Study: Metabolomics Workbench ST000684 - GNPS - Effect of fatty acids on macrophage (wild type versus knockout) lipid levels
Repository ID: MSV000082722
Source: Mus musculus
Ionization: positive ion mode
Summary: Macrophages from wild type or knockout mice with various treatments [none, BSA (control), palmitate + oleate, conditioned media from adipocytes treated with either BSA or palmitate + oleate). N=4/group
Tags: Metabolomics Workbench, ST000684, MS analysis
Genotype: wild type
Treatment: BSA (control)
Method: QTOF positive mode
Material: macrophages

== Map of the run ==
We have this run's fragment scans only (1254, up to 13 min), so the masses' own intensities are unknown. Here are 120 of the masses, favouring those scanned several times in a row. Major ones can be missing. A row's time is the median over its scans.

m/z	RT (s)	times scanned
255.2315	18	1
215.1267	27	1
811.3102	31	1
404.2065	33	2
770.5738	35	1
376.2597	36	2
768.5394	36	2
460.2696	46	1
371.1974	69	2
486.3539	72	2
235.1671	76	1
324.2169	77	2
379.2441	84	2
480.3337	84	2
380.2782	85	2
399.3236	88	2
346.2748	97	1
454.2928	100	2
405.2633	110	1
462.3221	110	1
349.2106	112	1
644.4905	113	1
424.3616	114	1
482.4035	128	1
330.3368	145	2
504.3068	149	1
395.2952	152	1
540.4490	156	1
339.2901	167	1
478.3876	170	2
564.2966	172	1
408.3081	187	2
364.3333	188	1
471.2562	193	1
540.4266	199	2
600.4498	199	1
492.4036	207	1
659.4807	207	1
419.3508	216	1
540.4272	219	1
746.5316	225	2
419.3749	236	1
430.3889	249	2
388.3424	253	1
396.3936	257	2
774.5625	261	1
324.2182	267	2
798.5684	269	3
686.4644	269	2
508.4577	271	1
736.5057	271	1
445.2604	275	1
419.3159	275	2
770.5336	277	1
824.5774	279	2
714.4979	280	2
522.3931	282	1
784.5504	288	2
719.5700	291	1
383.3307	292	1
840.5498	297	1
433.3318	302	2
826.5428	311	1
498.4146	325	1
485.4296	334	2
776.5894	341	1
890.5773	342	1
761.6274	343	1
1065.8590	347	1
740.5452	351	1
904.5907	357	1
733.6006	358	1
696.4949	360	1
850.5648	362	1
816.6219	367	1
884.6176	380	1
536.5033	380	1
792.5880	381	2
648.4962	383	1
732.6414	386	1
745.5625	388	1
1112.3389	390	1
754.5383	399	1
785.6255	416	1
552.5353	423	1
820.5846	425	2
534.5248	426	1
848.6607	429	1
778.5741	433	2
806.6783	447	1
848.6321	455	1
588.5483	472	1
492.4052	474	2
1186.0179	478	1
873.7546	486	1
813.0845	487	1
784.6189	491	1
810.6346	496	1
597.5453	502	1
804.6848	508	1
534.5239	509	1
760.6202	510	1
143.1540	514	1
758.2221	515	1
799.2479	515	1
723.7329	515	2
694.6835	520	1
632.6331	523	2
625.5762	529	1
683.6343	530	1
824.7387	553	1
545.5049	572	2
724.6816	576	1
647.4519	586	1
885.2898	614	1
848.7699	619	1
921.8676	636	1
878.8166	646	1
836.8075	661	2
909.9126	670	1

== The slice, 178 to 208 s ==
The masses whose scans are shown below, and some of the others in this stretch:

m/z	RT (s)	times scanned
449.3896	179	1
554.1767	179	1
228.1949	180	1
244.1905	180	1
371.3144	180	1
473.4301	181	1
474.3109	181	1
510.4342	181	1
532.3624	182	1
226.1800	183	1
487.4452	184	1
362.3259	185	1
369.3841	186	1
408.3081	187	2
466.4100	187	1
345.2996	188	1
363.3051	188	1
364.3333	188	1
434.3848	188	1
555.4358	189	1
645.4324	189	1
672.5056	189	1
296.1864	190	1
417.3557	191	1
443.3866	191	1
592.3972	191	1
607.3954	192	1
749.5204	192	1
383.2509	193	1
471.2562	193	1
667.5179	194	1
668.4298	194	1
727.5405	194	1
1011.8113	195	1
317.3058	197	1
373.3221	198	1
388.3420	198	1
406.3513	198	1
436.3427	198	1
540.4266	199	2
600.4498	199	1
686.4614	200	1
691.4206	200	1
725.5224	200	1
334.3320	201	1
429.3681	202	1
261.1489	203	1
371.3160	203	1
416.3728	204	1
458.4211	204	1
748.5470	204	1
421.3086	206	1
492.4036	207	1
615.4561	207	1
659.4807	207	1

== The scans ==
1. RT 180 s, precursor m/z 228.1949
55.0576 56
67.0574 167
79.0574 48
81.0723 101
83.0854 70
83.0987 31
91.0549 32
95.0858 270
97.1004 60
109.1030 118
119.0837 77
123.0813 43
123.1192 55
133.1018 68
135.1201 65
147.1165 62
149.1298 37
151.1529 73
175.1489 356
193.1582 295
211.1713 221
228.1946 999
Ion formula C13H26NO2+; adduct and structure open. Confidence 1.00. Class: Fatty Acyls.
Assigned peaks:
- 83.0854: C6H11+
- 91.0549: C7H7+
- 95.0858: C7H11+
- 97.1004: C7H13+
- 123.0813: C8H11O+
- 133.1018: C10H13+
- 147.1165: C11H15+
- 175.1489: C13H19+
- 193.1582: C13H21O+
- 228.1946: C13H26NO2+ (precursor)

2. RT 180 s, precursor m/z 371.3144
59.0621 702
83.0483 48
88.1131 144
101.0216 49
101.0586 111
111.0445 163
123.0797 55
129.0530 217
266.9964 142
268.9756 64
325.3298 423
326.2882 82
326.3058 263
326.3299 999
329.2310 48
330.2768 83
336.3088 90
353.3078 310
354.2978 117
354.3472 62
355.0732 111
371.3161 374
Small ions: 111.0445 C6H7O2+, 88.1131 C5H14N+. No confident formula. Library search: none.

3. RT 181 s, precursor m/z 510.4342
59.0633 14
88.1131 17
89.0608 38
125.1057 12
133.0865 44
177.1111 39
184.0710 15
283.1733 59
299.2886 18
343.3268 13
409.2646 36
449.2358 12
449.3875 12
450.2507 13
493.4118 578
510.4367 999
C27H60NO7+; most likely C27H56O7 as [M+NH4]+. No structure assigned. Confidence 0.96.
Candidates for C27H56O7 [M+NH4]+, with the chance of each:
- CCCCCCCCCCCCCCCOCCOCCOCCOCCOCCOCCO 0.51
- none of these 0.49
Assigned peaks:
- 283.1733: C12H27O7+
- 493.4118: C27H57O7+
- 510.4367: C27H60NO7+ (precursor)

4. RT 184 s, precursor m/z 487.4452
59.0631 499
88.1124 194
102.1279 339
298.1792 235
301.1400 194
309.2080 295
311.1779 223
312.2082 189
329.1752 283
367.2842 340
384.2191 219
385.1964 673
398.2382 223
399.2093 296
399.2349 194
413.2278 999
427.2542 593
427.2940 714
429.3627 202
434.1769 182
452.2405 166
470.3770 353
Small ions: 102.1279 C6H16N+, 88.1124 C5H14N+. No confident formula. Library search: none.

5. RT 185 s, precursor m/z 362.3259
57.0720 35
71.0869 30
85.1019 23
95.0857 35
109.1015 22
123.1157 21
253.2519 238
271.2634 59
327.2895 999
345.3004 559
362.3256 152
Likely the lipid MG 17:0 (C20H40O4, [M+NH4]+). Confidence 0.83.
Assigned peaks:
- 253.2519: C17H33O+
- 271.2634: C17H35O2+
- 327.2895: C20H39O3+
- 345.3004: C20H41O4+
- 362.3256: C20H44NO4+ (precursor)

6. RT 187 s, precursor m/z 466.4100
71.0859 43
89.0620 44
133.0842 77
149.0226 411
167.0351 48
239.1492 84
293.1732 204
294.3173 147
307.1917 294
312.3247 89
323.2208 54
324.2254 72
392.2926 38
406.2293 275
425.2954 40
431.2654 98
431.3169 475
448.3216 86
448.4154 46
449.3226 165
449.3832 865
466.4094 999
Ion formula C25H56NO6+; adduct and structure open. A better scan would help confirm this.

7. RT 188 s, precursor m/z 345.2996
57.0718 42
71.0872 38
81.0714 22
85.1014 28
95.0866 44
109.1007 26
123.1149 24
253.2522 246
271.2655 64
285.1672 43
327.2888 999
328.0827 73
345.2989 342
Appears at about the same time as scan 5, and together they fit one molecule, C20H40O4, as [M+NH4]+ there and [M+H]+ here. A weak lead: MG 17:0, C20H40O4, [M+H]+. Confidence 0.62.
Assigned peaks:
- 95.0866: C7H11+
- 253.2522: C17H33O+
- 327.2888: C20H39O3+
- 345.2989: C20H41O4+ (precursor)

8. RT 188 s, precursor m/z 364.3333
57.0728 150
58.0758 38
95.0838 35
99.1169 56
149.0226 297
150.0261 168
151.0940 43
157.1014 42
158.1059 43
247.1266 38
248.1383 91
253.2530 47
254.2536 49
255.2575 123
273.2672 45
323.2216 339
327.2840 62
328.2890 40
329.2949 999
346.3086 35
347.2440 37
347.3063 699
Precursor loses NH3 to 347.3063, H2O + NH3 to 329.2949. Small ions: 99.1169 C7H15+. No confident formula. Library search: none.

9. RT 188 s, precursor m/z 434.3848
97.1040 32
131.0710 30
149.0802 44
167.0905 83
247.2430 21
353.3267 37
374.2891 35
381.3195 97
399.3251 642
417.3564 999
Precursor loses NH3 to 417.3564. No confident formula. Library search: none.

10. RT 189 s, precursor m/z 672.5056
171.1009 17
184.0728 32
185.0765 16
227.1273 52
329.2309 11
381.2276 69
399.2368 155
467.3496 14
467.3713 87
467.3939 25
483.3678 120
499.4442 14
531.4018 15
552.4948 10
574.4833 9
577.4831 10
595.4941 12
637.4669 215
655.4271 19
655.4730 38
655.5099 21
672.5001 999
Tentative composition C37H70NO9+.
Assigned peaks:
- 171.1009: C9H15O3+
- 227.1273: C12H19O4+
- 329.2309: C18H33O5+
- 399.2368: C21H35O7+
- 467.3713: C28H51O5+
- 483.3678: C28H51O6+
- 552.4948: C34H66NO4+
- 574.4833: C36H64NO4+
- 577.4831: C36H65O5+
- 595.4941: C36H67O6+
- 637.4669: C37H65O8+
- 655.4730: C37H67O9+
- 672.5001: C37H70NO9+ (precursor)

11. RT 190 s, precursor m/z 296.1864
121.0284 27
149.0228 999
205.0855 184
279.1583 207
Likely Dibutyl phthalate, CCCCOC(=O)c1ccccc1C(=O)OCCCC or a close isomer (C16H22O4, [M+NH4]+). Confidence 0.90. Class: Benzene and substituted derivatives.
Candidates for C16H22O4 [M+NH4]+, with the chance of each:
- Dibutyl phthalate, CCCCOC(=O)c1ccccc1C(=O)OCCCC 0.45
- Diisobutyl phthalate, CC(C)COC(=O)c1ccccc1C(=O)OCC(C)C 0.03
- none of these 0.52
Assigned peaks:
- 149.0228: C8H5O3+
- 279.1583: C16H23O4+

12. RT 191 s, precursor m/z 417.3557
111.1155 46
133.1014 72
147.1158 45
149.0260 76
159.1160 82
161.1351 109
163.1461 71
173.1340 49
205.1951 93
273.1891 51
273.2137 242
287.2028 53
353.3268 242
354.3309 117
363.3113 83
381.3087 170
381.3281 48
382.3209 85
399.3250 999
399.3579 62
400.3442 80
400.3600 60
Tentative composition C24H49O5+. This spectrum alone may not be enough to confirm it.

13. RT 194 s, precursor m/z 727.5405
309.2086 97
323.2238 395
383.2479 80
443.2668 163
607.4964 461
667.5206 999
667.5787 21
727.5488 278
Precursor loses C2H4O2 to 667.5206. Tentative formulas, best first: C40H76N2O7P+ 0.12. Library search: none.

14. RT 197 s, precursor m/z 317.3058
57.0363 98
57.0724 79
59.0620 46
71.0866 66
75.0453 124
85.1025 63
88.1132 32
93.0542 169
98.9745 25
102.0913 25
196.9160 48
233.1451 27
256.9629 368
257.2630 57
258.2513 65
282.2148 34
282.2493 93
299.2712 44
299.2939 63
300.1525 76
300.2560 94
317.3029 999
Ion formula C19H41O3+; adduct and structure open.

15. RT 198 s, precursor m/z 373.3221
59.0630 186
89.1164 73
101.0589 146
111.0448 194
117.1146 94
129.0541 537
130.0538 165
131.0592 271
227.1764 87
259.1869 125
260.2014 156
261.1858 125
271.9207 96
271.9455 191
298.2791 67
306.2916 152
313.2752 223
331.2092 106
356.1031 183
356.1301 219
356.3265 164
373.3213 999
Small ions: 117.1146 C4H13N4+, 111.0448 C6H7O2+. No confident formula. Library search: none.

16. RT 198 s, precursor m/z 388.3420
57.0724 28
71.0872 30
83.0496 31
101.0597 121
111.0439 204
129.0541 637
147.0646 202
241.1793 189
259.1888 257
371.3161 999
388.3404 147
Ion formula C22H46NO4+; adduct and structure open. Confidence 1.00.
Assigned peaks:
- 101.0597: C5H9O2+
- 111.0439: C6H7O2+
- 129.0541: C6H9O3+
- 147.0646: C6H11O4+
- 259.1888: C14H27O4+
- 371.3161: C22H43O4+
- 388.3404: C22H46NO4+ (precursor)

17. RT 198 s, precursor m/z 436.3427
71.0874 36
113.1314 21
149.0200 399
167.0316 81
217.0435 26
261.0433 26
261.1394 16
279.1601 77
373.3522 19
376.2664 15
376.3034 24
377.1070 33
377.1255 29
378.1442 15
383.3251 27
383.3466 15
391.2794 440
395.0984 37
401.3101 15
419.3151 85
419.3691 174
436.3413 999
Tentative composition C26H46NO4+. A better scan would help confirm this. Much of the strong signal is not assigned to this ion.

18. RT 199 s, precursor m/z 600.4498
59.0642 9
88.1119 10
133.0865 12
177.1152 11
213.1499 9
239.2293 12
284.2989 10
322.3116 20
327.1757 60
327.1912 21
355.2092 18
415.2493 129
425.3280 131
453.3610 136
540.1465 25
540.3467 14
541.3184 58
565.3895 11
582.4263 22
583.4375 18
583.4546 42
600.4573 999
Small ions: 133.0865 C6H13O3+, 88.1119 C5H14N+. No confident formula. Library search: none.

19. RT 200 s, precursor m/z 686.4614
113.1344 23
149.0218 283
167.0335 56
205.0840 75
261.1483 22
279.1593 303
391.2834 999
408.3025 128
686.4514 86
Tentative composition C40H64NO8+. This ion alone may not settle the call. Confidence 0.78.
Assigned peaks:
- 167.0335: C8H7O4+
- 279.1593: C16H23O4+
- 391.2834: C24H39O4+
- 408.3025: C28H40O2+•

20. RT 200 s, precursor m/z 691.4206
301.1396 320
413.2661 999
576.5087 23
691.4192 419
Tentative composition C40H60NaO8+. A better scan would help confirm this. Confidence 0.76.
Assigned peaks:
- 301.1396: C16H22NaO4+
- 691.4192: C40H60NaO8+ (precursor)

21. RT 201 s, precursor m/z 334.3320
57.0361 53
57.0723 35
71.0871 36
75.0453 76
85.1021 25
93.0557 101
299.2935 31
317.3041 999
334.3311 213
A weak lead: MG O-16:0, C19H40O3, [M+NH4]+. Confidence 0.68.
Assigned peaks:
- 93.0557: C3H9O3+
- 317.3041: C19H41O3+
- 334.3311: C19H44NO3+ (precursor)

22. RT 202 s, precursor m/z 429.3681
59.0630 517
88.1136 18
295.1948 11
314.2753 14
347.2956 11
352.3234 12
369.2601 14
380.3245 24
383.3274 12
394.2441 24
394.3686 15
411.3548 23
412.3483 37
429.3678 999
Tentative composition C24H49N2O4+. This ion alone may not settle the call.

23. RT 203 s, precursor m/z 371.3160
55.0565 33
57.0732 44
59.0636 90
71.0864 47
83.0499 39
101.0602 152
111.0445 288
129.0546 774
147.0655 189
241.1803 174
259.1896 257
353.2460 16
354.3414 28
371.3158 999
C22H43O4+; most likely C22H42O4 as [M+H]+. No structure assigned. Confidence 0.99. Class: Fatty Acyls.
Assigned peaks:
- 71.0864: C5H11+
- 83.0499: C5H7O+
- 101.0602: C5H9O2+
- 111.0445: C6H7O2+
- 129.0546: C6H9O3+
- 147.0655: C6H11O4+
- 241.1803: C14H25O3+
- 259.1896: C14H27O4+
- 371.3158: C22H43O4+ (precursor)

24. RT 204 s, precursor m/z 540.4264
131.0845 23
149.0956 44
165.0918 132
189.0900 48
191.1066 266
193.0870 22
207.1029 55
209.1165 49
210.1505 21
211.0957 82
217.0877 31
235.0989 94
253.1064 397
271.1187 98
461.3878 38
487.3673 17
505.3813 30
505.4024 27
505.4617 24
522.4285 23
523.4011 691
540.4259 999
Tentative composition C31H58NO6+. Confidence 0.69.
Assigned peaks:
- 149.0956: C10H13O+
- 165.0918: C10H13O2+
- 189.0900: C12H13O2+
- 191.1066: C12H15O2+
- 207.1029: C12H15O3+
- 209.1165: C12H17O3+
- 211.0957: C11H15O4+
- 253.1064: C13H17O5+
- 271.1187: C13H19O6+
- 523.4011: C31H55O6+
- 540.4259: C31H58NO6+ (precursor)

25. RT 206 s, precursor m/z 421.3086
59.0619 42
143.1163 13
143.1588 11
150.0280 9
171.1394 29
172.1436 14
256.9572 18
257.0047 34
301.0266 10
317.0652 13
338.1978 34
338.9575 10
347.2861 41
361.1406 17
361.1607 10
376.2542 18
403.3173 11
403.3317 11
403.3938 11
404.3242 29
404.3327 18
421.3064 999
Ion formula C27H42NaO2+; adduct and structure open. This ion alone may not settle the call.

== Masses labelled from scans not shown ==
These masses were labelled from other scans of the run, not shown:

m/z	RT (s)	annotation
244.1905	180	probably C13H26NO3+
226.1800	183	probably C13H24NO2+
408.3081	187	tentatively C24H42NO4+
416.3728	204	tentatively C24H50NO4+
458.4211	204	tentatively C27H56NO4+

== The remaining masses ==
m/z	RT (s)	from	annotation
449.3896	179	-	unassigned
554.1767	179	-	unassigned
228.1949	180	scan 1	C13H26NO2+
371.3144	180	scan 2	unassigned
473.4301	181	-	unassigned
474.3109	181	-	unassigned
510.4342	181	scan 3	probably C27H56O7 [M+NH4]+
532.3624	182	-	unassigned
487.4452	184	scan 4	unassigned
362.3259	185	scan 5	likely MG 17:0, C20H40O4 [M+NH4]+
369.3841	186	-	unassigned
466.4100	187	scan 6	probably C25H56NO6+
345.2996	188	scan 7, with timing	probably [M+H]+ of the molecule that gives 362.3259 (likely MG 17:0)
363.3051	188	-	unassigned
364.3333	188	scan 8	unassigned
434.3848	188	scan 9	unassigned
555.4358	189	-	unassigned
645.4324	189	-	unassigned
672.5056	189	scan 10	tentatively C37H70NO9+
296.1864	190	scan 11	likely Dibutyl phthalate or an isomer, C16H22O4 [M+NH4]+, usually a lab contaminant
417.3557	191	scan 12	tentatively C24H49O5+
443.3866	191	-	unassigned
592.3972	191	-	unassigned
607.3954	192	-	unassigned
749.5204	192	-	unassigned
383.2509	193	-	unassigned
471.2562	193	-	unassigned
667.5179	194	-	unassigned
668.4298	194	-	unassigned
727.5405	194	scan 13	unassigned
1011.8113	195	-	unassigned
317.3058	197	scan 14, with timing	probably [M+H]+ of the molecule that gives 334.3320 (tentatively MG O-16:0)
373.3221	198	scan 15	unassigned
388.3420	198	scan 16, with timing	probably [M+NH4]+ of the molecule that gives 371.3160 (C22H42O4)
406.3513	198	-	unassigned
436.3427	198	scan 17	tentatively C26H46NO4+ (the spectrum may be mixed)
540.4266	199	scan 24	tentatively C31H58NO6+
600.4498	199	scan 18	unassigned
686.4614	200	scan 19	tentatively C40H64NO8+
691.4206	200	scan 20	tentatively C40H60NaO8+
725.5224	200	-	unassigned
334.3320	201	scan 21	tentatively MG O-16:0, C19H40O3 [M+NH4]+
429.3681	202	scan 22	tentatively C24H49N2O4+
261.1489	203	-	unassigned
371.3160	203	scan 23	probably C22H42O4 [M+H]+
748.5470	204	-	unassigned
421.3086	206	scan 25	probably C27H42NaO2+
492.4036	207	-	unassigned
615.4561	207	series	probably an ethoxylated polymer, in a series 44.026 Da apart in neutral mass
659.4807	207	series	probably an ethoxylated polymer, in a series 44.026 Da apart in neutral mass

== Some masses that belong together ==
- At 185 s, 2 masses probably come from one molecule, likely MG 17:0 (C20H40O4): 362.3259 [M+NH4]+ and 345.2996 [M+H]+.
- At 201 s, 2 masses probably come from one molecule, tentatively MG O-16:0 (C19H40O3): 334.3320 [M+NH4]+ and 317.3058 [M+H]+.
- At 203 s, 2 masses probably come from one molecule, C22H42O4: 371.3160 [M+H]+ and 388.3420 [M+NH4]+.